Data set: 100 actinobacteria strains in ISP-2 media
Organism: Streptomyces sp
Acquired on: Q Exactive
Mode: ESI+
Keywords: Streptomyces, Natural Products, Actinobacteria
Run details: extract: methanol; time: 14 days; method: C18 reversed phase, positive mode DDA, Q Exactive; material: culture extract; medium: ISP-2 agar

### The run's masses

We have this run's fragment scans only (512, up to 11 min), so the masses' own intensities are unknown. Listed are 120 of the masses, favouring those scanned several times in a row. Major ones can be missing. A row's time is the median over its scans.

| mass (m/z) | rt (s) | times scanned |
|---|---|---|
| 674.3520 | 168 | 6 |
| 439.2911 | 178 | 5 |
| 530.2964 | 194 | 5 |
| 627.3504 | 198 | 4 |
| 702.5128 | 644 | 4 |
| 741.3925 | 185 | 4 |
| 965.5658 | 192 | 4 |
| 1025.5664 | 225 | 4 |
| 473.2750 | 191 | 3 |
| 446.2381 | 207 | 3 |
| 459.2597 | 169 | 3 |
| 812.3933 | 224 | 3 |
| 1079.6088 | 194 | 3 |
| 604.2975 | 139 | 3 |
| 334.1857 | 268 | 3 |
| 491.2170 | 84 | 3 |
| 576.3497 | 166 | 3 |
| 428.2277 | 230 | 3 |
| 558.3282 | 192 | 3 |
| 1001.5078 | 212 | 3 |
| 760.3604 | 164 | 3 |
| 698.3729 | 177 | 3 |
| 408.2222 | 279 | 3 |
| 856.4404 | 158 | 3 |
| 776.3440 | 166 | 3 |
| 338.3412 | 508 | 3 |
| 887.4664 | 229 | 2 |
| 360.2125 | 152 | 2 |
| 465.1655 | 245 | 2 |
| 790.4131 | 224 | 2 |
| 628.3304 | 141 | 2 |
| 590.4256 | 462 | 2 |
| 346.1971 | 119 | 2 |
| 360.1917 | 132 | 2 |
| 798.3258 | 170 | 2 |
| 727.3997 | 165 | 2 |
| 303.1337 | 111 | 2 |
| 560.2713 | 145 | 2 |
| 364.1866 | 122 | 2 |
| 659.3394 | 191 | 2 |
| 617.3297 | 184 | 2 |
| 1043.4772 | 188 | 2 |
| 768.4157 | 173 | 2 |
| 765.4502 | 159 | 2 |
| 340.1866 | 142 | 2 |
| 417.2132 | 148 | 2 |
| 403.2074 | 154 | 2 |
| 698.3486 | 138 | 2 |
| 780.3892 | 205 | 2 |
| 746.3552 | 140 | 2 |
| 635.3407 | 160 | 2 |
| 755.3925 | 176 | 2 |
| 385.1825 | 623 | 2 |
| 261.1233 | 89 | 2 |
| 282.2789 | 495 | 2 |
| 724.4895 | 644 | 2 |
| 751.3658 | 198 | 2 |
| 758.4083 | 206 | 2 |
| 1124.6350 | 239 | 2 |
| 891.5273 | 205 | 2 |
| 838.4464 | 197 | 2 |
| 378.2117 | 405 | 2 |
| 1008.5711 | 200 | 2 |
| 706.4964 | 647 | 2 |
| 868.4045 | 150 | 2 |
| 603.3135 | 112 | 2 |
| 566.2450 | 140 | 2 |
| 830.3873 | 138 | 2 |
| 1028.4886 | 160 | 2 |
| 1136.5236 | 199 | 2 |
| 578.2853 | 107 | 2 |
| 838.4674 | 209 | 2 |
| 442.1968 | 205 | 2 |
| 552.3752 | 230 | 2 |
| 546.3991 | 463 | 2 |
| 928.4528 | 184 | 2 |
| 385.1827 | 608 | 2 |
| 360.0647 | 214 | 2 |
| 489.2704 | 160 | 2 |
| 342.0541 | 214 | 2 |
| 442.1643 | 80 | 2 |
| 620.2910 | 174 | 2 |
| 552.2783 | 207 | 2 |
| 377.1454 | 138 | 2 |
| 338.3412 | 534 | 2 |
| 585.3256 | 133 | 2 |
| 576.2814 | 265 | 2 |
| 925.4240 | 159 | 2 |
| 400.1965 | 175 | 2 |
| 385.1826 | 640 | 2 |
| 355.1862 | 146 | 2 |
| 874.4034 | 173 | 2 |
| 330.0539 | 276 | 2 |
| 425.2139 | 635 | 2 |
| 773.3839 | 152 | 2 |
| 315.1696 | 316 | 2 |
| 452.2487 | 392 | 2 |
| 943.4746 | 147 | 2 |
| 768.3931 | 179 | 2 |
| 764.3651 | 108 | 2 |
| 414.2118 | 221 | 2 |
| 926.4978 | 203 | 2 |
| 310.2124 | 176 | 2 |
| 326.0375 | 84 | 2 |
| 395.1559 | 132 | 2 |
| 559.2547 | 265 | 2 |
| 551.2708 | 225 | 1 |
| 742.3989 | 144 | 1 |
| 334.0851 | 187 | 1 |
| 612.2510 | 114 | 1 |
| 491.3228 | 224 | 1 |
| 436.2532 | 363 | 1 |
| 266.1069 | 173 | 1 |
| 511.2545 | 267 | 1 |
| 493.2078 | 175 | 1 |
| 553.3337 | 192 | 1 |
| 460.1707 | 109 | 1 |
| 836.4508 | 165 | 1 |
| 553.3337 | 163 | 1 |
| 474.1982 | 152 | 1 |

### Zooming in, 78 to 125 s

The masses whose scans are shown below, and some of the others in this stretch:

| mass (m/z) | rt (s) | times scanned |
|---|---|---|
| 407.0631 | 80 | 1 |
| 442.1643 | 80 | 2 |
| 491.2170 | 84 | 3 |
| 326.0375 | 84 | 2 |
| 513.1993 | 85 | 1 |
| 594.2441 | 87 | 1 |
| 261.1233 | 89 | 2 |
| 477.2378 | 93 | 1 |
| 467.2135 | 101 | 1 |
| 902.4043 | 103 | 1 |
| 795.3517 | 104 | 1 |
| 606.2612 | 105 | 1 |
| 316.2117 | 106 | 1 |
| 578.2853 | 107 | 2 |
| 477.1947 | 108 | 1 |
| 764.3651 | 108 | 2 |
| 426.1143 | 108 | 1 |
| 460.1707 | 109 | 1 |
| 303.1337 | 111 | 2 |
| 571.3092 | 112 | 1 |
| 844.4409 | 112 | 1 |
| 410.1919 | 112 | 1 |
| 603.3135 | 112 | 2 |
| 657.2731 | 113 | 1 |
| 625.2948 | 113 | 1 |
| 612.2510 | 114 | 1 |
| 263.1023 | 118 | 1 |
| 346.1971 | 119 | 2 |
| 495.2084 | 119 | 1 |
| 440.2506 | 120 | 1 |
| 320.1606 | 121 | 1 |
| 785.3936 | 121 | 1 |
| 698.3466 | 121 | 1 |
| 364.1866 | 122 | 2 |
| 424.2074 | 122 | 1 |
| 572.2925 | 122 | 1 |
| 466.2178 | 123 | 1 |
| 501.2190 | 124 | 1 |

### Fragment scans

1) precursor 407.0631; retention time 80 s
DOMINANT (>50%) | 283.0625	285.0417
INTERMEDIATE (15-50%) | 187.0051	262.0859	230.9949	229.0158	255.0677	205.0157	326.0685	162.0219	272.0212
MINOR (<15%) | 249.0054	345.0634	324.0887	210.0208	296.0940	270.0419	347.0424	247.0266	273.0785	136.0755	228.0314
Probably not a sample metabolite as such: iron adduct ion, FeC14H23O10+. Estimated probability 0.87.

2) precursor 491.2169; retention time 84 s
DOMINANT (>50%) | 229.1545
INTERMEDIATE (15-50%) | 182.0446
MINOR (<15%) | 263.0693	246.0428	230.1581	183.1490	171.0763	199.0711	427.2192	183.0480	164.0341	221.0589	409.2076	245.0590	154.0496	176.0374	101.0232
Composition C20H35N4O8S+; not identified further. Estimated probability 0.98. Likely class: Polypeptides.
Fragment ions: 246.0428: C9H12NO5S+ | 229.1545: C11H21N2O3+ | 183.1490: C10H19N2O+ | 182.0446: C8H8NO4+ | 171.0763: C7H11N2O3+

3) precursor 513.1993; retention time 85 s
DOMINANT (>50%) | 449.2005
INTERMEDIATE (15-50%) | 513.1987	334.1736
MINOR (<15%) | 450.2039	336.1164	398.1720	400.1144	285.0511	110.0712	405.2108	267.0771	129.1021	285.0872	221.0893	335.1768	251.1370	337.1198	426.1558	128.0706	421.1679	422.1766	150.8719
C20H34N4NaO8S+; most likely C20H34N4O8S as [M+Na]+. No structure assigned. Estimated probability 0.95. Likely class: Polypeptides.
Fragment ions: 513.1987: precursor | 449.2005: C19H30N4NaO7+ | 400.1144: C14H23N3NaO7S+ | 398.1720: C16H29N3NaO5S+ | 336.1164: C13H19N3NaO6+ | 334.1736: C15H25N3NaO4+

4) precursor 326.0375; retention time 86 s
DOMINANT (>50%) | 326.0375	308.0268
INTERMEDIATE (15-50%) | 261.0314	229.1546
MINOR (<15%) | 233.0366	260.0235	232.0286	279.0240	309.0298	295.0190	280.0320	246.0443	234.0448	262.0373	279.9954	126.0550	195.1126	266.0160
[M+H]+ of C11H11N5O3S2, probably Urothion, CSc1c(C(O)CO)sc2nc3nc(N)[nH]c(=O)c3nc12. Estimated probability 0.77. Likely class: Pteridines and derivatives.
Fragment ions: 326.0375: precursor | 308.0268: C11H10N5O2S2+ | 280.0320: C10H10N5OS2+ | 261.0314: C10H7N5O2S+• | 260.0235: C10H6N5O2S+ | 246.0443: C10H8N5OS+ | 233.0366: C9H7N5OS+• | 232.0286: C9H6N5OS+
Structure candidates for C11H11N5O3S2 [M+H]+, most likely first: Urothion, CSc1c(C(O)CO)sc2nc3nc(N)[nH]c(=O)c3nc12 (0.77) | something else (0.23)

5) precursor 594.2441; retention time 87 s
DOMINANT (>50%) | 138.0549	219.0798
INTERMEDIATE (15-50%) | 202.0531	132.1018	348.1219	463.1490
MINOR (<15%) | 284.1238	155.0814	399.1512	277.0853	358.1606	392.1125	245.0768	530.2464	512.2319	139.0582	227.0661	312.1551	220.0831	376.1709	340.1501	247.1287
C23H40N5O11S+; most likely C23H39N5O11S as [M+H]+. No structure assigned. Estimated probability 0.93.
Fragment ions: 463.1490: C17H27N4O9S+ | 399.1512: C16H23N4O8+ | 392.1125: C14H22N3O8S+ | 358.1606: C15H24N3O7+ | 348.1219: C13H22N3O6S+ | 312.1551: C14H22N3O5+ | 284.1238: C12H18N3O5+ | 245.0768: C9H13N2O6+ | 227.0661: C9H11N2O5+ | 202.0531: C8H12NO3S+ | 155.0814: C7H11N2O2+ | 138.0549: C7H8NO2+ | 132.1018: C6H14NO2+

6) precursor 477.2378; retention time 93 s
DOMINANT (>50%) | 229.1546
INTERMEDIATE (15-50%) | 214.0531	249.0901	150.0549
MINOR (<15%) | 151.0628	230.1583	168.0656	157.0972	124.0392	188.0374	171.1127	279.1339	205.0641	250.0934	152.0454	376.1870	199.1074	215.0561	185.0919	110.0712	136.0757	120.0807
Composition C20H37N4O7S+; not identified further. Estimated probability 0.95. Likely class: Polypeptides.
Fragment ions: 229.1546: C11H21N2O3+ | 214.0531: C9H12NO3S+ | 168.0656: C8H10NO3+ | 157.0972: C7H13N2O2+ | 151.0628: C8H9NO2+• | 150.0549: C8H8NO2+ | 124.0392: C6H6NO2+

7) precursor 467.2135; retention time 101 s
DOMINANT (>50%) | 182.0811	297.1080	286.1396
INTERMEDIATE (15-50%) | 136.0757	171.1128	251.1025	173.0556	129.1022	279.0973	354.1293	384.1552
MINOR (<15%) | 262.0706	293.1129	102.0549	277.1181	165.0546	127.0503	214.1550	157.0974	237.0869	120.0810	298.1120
C21H31N4O8+; most likely C21H30N4O8 as [M+H]+. No structure assigned. Estimated probability 0.84. Likely class: Polypeptides.
Fragment ions: 384.1552: C20H22N3O5+ | 354.1293: C15H20N3O7+ | 297.1080: C13H17N2O6+ | 293.1129: C14H17N2O5+ | 286.1396: C12H20N3O5+ | 279.0973: C13H15N2O5+ | 277.1181: C14H17N2O4+ | 262.0706: C13H12NO5+ | 251.1025: C12H15N2O4+ | 237.0869: C11H13N2O4+ | 214.1550: C10H20N3O2+ | 182.0811: C9H12NO3+ | 173.0556: C6H9N2O4+ | 171.1128: C8H15N2O2+ | 165.0546: C9H9O3+ | 157.0974: C7H13N2O2+ | 136.0757: C8H10NO+ | 129.1022: C6H13N2O+ | 127.0503: C5H7N2O2+ | 120.0810: C8H10N+ | 102.0549: C4H8NO2+

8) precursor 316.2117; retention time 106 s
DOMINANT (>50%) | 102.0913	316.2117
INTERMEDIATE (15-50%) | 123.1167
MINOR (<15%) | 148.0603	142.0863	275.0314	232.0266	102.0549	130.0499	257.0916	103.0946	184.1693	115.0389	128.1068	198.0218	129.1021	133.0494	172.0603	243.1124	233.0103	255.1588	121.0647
Ion formula probably C16H30NO5+. Estimated probability 0.84.
Fragment ions: 316.2117: precursor | 148.0603: C5H10NO4+ | 142.0863: C7H12NO2+ | 130.0499: C5H8NO3+ | 123.1167: C9H15+ | 102.0913: C5H12NO+ | 102.0549: C4H8NO2+
Structure candidates for C16H29NO5 [M+H]+, most likely first: CC1(C)CC(OC(=O)CCCC(=O)O)CC(C)(C)N1CCO (in silico) (0.12) | something else (0.88)

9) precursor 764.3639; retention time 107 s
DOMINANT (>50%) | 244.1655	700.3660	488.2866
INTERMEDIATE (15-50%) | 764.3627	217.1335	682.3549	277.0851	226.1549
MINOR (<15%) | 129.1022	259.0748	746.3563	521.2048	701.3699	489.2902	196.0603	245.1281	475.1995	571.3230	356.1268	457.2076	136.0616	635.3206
C35H54N7O10S+; most likely C35H53N7O10S as [M+H]+. No structure assigned. Estimated probability 0.91. Likely class: Polypeptides.
Fragment ions: 764.3627: precursor | 746.3563: C35H52N7O9S+ | 682.3549: C34H48N7O8+ | 635.3206: C30H47N6O7S+ | 245.1281: C14H17N2O2+ | 244.1655: C11H22N3O3+ | 226.1549: C11H20N3O2+ | 217.1335: C13H17N2O+ | 136.0616: C5H6N5+ | 129.1022: C6H13N2O+
Structure candidates for C35H53N7O10S [M+H]+, most likely first: CS(=O)CCC(NC(=O)C(N)CCC(=O)O)C(=O)N1CCCC1C(=O)NC(Cc1ccccc1)C(=O)N1CCCC1C(=O)NC(CCCCN)C(=O)O (in silico) (0.23) | something else (0.77)

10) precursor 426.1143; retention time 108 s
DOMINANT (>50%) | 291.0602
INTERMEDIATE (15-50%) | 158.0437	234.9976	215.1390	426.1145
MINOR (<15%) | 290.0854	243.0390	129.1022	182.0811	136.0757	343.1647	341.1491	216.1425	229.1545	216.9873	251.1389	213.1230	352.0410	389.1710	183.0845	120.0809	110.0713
C14H22N5NaO7P+; most likely C14H22N5O7P as [M+Na]+. No structure assigned. Estimated probability 0.96. Likely class: Purine nucleotides.
Fragment ions: 426.1145: precursor | 352.0410: C10H12N5NaO6P+ | 229.1545: C11H21N2O3+ | 216.9873: C5H7NaO6P+ | 183.0845: C5H12N4NaO2+ | 158.0437: C5H5N5Na+ | 136.0757: C8H10NO+ | 129.1022: C6H13N2O+ | 120.0809: C8H10N+ | 110.0713: C5H8N3+

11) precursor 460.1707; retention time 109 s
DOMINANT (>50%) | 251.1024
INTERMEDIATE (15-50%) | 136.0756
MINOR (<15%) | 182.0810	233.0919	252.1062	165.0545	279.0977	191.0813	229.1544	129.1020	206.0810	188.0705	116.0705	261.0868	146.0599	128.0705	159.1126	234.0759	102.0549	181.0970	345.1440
C22H26N3O8+; most likely C22H25N3O8 as [M+H]+. No structure assigned. Estimated probability 1.00. Likely class: Polypeptides.
Fragment ions: 279.0977: C13H15N2O5+ | 251.1024: C12H15N2O4+ | 233.0919: C12H13N2O3+ | 182.0810: C9H12NO3+ | 165.0545: C9H9O3+ | 136.0756: C8H10NO+
Structure candidates for C22H25N3O8 [M+H]+, most likely first: Asp-Tyr-Tyr, NC(CC(=O)O)C(=O)NC(Cc1ccc(O)cc1)C(=O)NC(Cc1ccc(O)cc1)C(=O)O (0.47) | something else (0.53)

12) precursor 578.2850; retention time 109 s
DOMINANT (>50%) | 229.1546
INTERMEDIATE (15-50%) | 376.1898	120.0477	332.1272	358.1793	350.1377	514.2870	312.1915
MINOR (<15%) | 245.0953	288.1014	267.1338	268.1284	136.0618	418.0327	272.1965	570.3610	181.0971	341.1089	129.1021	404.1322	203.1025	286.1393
Ion formula probably C24H44N5O9S+. Estimated probability 0.59.
Fragment ions: 514.2870: C23H40N5O8+ | 376.1898: C16H30N3O5S+ | 358.1793: C16H28N3O4S+ | 350.1377: C13H24N3O6S+ | 341.1089: C13H17N4O7+ | 332.1272: C13H22N3O5S+ | 312.1915: C15H26N3O4+ | 286.1393: C12H20N3O5+ | 272.1965: C13H26N3O3+ | 268.1284: C12H18N3O4+ | 267.1338: C13H19N2O4+ | 229.1546: C11H21N2O3+ | 203.1025: C8H15N2O4+ | 181.0971: C9H13N2O2+ | 136.0618: C5H6N5+ | 129.1021: C6H13N2O+ | 120.0477: C4H10NOS+

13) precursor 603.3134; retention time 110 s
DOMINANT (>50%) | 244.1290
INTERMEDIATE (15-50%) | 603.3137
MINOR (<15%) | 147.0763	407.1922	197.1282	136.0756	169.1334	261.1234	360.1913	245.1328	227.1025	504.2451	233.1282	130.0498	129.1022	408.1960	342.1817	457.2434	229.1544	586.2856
[M+H]+ of C29H42N6O8; probably CC(C)C(N)C(=O)N1CCCC1C(=O)NC(Cc1ccc(O)cc1)C(=O)N1CCCC1C(=O)NC(CCC(N)=O)C(=O)O or a near isomer. Estimated probability 0.77. Likely class: Polypeptides.
Fragment ions: 603.3137: precursor | 504.2451: C24H34N5O7+ | 407.1922: C19H27N4O6+ | 360.1913: C19H26N3O4+ | 261.1234: C14H17N2O3+ | 244.1290: C10H18N3O4+ | 227.1025: C10H15N2O4+ | 197.1282: C10H17N2O2+ | 169.1334: C9H17N2O+ | 147.0763: C5H11N2O3+ | 136.0756: C8H10NO+

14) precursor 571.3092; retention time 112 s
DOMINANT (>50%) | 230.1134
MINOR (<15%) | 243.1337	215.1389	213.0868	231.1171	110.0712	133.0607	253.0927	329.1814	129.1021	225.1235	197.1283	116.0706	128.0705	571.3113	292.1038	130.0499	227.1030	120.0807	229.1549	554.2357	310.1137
C25H43N6O9+; most likely C25H42N6O9 as [M+H]+. No structure assigned. Estimated probability 0.97. Likely class: Polypeptides.
Fragment ions: 571.3113: precursor | 243.1337: C11H19N2O4+ | 230.1134: C9H16N3O4+ | 215.1389: C10H19N2O3+ | 213.0868: C9H13N2O4+ | 133.0607: C4H9N2O3+ | 129.1021: C6H13N2O+ | 110.0712: C5H8N3+
Structure candidates for C25H42N6O9 [M+H]+, most likely first: CCC(C)C(NC(=O)C(N)CCC(=O)O)C(=O)NC(C(=O)N1CCCC1C(=O)NC(CC(N)=O)C(=O)O)C(C)C (0.49) | something else (0.51)

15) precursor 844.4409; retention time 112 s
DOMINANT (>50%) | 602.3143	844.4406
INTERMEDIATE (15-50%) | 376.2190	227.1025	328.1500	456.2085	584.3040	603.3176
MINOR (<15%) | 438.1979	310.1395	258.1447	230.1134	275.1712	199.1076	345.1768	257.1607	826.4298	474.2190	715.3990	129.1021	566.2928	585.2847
Ion formula probably C36H62N9O14+. Estimated probability 0.68.
Fragment ions: 844.4406: precursor | 826.4298: C36H60N9O13+ | 715.3990: C31H55N8O11+ | 258.1447: C11H20N3O4+ | 257.1607: C11H21N4O3+ | 230.1134: C9H16N3O4+ | 227.1025: C10H15N2O4+ | 199.1076: C9H15N2O3+ | 129.1021: C6H13N2O+

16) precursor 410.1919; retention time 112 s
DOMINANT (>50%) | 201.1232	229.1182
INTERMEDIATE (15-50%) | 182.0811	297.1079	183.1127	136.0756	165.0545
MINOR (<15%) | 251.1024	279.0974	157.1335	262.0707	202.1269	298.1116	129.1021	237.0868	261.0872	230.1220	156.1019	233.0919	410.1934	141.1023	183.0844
Tentatively Ile-Asp-Tyr, CCC(C)C(N)C(=O)NC(CC(=O)O)C(=O)NC(Cc1ccc(O)cc1)C(=O)O or a related isomer (C19H27N3O7, [M+H]+). Estimated probability 0.51. Likely class: Polypeptides.
Fragment ions: 410.1934: precursor | 297.1079: C13H17N2O6+ | 279.0974: C13H15N2O5+ | 262.0707: C13H12NO5+ | 251.1024: C12H15N2O4+ | 229.1182: C10H17N2O4+ | 201.1232: C9H17N2O3+ | 183.1127: C9H15N2O2+ | 182.0811: C9H12NO3+ | 165.0545: C9H9O3+ | 157.1335: C8H17N2O+ | 136.0756: C8H10NO+ | 129.1021: C6H13N2O+

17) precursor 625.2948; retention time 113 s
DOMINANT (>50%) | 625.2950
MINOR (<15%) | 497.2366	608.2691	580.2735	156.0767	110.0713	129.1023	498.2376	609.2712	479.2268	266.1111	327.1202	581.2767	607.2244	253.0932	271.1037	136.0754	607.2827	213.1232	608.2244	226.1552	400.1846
Elutes with scan 13, and together they fit one molecule, C29H42N6O8, as [M+H]+ there and [M+Na]+ here. That would make the ion C29H42N6NaO8+.
Fragment ions: 625.2950: precursor | 608.2691: C29H39N5NaO8+ | 607.2827: C29H40N6NaO7+ | 580.2735: C28H39N5NaO7+ | 271.1037: C10H15N4O5+ | 266.1111: C10H17N3NaO4+ | 226.1552: C11H20N3O2+ | 213.1232: C10H17N2O3+ | 156.0767: C6H10N3O2+ | 136.0754: C8H10NO+ | 129.1023: C6H13N2O+ | 110.0713: C5H8N3+

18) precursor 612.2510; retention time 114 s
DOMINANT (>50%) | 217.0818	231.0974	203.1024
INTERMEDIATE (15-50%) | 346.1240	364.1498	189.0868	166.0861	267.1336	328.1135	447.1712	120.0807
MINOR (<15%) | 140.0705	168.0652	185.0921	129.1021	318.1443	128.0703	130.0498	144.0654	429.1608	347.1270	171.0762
C26H38N5O12+; most likely C26H37N5O12 as [M+H]+. No structure assigned. Estimated probability 1.00. Likely class: Carboxylic acids and derivatives.
Fragment ions: 447.1712: C17H27N4O10+ | 429.1608: C17H25N4O9+ | 364.1498: C17H22N3O6+ | 346.1240: C13H20N3O8+ | 318.1443: C16H20N3O4+ | 267.1336: C13H19N2O4+ | 231.0974: C9H15N2O5+ | 217.0818: C8H13N2O5+ | 203.1024: C8H15N2O4+ | 189.0868: C7H13N2O4+ | 185.0921: C8H13N2O3+ | 171.0762: C7H11N2O3+ | 168.0652: C8H10NO3+ | 166.0861: C9H12NO2+ | 144.0654: C6H10NO3+ | 140.0705: C7H10NO2+ | 130.0498: C5H8NO3+ | 129.1021: C6H13N2O+ | 128.0703: C6H10NO2+ | 120.0807: C8H10N+
Structure candidates for C26H37N5O12 [M+H]+, most likely first: CC(O)C(N)C(=O)NC(CCC(=O)O)C(=O)NC(CC(=O)O)C(=O)NC(C(=O)NC(Cc1ccccc1)C(=O)O)C(C)O (in silico) (0.12) | something else (0.88)

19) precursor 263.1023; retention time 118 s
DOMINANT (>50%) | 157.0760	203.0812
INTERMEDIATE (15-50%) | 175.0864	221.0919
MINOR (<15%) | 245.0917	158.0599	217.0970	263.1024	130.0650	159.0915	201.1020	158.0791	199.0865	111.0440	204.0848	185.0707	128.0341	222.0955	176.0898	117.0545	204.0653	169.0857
Composition C13H15N2O4+; not identified further. Estimated probability 1.00. Likely class: Indoles and derivatives.
Fragment ions: 263.1024: precursor | 245.0917: C13H13N2O3+ | 221.0919: C11H13N2O3+ | 217.0970: C12H13N2O2+ | 203.0812: C11H11N2O2+ | 201.1020: C12H13N2O+ | 175.0864: C10H11N2O+ | 159.0915: C10H11N2+ | 158.0599: C10H8NO+ | 157.0760: C10H9N2+ | 130.0650: C9H8N+

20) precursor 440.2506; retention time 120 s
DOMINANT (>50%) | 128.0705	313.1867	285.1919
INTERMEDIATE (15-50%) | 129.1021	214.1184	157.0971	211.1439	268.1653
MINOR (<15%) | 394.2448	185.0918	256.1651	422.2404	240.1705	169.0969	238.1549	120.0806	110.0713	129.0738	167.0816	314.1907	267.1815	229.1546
Ion formula probably C20H34N5O6+. Estimated probability 0.84.
Fragment ions: 422.2404: C20H32N5O5+ | 394.2448: C19H32N5O4+ | 313.1867: C14H25N4O4+ | 285.1919: C13H25N4O3+ | 268.1653: C13H22N3O3+ | 256.1651: C12H22N3O3+ | 240.1705: C12H22N3O2+ | 238.1549: C12H20N3O2+ | 229.1546: C11H21N2O3+ | 214.1184: C9H16N3O3+ | 211.1439: C11H19N2O2+ | 185.0918: C8H13N2O3+ | 169.0969: C8H13N2O2+ | 167.0816: C8H11N2O2+ | 157.0971: C7H13N2O2+ | 129.1021: C6H13N2O+ | 128.0705: C6H10NO2+ | 120.0806: C8H10N+ | 110.0713: C5H8N3+

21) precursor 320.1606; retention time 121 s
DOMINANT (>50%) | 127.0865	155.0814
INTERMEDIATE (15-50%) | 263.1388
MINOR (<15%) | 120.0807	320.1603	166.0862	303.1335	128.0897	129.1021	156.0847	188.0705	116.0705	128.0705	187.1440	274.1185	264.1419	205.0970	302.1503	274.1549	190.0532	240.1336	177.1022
[M+H]+ of C16H21N3O4; probably Gly-Pro-Phe, NCC(=O)N1CCCC1C(=O)NC(Cc1ccccc1)C(=O)O or a near isomer. Estimated probability 0.74. Likely class: Polypeptides.
Fragment ions: 320.1603: precursor | 303.1335: C16H19N2O4+ | 263.1388: C14H19N2O3+ | 166.0862: C9H12NO2+ | 155.0814: C7H11N2O2+ | 127.0865: C6H11N2O+ | 120.0807: C8H10N+

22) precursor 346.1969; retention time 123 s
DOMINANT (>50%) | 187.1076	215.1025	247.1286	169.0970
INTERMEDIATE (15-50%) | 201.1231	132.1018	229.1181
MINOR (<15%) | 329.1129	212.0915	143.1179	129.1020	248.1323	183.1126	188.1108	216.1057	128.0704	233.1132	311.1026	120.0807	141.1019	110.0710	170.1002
Tentatively Ile-Asp-Val, CCC(C)C(N)C(=O)NC(CC(=O)O)C(=O)NC(C(=O)O)C(C)C or a related isomer (C15H27N3O6, [M+H]+). Estimated probability 0.50. Likely class: Polypeptides.
Fragment ions: 247.1286: C10H19N2O5+ | 229.1181: C10H17N2O4+ | 215.1025: C9H15N2O4+ | 212.0915: C10H14NO4+ | 201.1231: C9H17N2O3+ | 187.1076: C8H15N2O3+ | 183.1126: C9H15N2O2+ | 169.0970: C8H13N2O2+ | 143.1179: C7H15N2O+ | 132.1018: C6H14NO2+ | 129.1020: C6H13N2O+ | 128.0704: C6H10NO2+

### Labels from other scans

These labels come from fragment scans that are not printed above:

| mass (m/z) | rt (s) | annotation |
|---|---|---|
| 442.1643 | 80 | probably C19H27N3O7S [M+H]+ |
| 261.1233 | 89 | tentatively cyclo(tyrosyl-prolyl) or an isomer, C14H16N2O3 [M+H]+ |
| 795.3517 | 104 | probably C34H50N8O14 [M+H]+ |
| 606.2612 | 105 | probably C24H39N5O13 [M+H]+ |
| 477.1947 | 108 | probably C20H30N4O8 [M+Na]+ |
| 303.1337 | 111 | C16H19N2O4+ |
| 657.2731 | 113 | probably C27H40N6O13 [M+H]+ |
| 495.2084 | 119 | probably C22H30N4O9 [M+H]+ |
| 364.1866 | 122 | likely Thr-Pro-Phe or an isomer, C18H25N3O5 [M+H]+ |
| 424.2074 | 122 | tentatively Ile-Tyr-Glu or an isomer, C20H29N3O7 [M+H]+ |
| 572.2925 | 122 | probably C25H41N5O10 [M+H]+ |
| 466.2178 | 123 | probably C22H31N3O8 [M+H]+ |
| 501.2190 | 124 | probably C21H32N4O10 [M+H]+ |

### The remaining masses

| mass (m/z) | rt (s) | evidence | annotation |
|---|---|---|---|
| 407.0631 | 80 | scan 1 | probably an iron adduct ion |
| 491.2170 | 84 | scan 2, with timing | probably [M+H]+ of the molecule that gives 513.1993 (C20H34N4O8S) |
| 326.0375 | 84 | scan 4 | likely Urothion, C11H11N5O3S2 [M+H]+ |
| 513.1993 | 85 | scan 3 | probably C20H34N4O8S [M+Na]+ |
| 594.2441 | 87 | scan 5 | probably C23H39N5O11S [M+H]+ |
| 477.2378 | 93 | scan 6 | C20H37N4O7S+ |
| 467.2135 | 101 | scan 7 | probably C21H30N4O8 [M+H]+ |
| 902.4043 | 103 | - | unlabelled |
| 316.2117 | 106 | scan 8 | tentatively C16H30NO5+ |
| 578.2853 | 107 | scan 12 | tentatively C24H44N5O9S+ |
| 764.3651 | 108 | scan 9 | probably C35H53N7O10S [M+H]+ |
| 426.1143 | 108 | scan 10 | probably C14H22N5O7P [M+Na]+ |
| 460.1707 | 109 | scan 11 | probably C22H25N3O8 [M+H]+ |
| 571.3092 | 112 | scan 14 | probably C25H42N6O9 [M+H]+ |
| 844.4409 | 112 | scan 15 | tentatively C36H62N9O14+ |
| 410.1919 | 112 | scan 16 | tentatively Ile-Asp-Tyr or an isomer, C19H27N3O7 [M+H]+ |
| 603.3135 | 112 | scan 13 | likely CC(C)C(N)C(=O)N1CCCC1C(=O)NC(Cc1ccc(O)cc1)C(=O)N1CCCC1C(=O)NC(CCC(N)=O)C(=O)O or an isomer, C29H42N6O8 [M+H]+ |
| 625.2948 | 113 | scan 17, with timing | probably [M+Na]+ of the molecule that gives 603.3135 (C29H42N6O8) |
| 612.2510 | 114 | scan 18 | probably C26H37N5O12 [M+H]+ |
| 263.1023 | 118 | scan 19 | C13H15N2O4+ |
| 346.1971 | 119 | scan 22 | tentatively Ile-Asp-Val or an isomer, C15H27N3O6 [M+H]+ |
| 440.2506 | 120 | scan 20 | tentatively C20H34N5O6+ |
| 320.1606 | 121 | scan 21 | likely Gly-Pro-Phe or an isomer, C16H21N3O4 [M+H]+ |
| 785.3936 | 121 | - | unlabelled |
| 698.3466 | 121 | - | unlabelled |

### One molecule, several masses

- At 85 s, 2 masses probably come from one molecule, C20H34N4O8S: 513.1993 [M+Na]+ and 491.2170 [M+H]+.
- At 112 s, 2 masses probably come from one molecule, likely CC(C)C(N)C(=O)N1CCCC1C(=O)NC(Cc1ccc(O)cc1)C(=O)N1CCCC1C(=O)NC(CCC(N)=O)C(=O)O or an isomer (C29H42N6O8): 603.3135 [M+H]+ and 625.2948 [M+Na]+.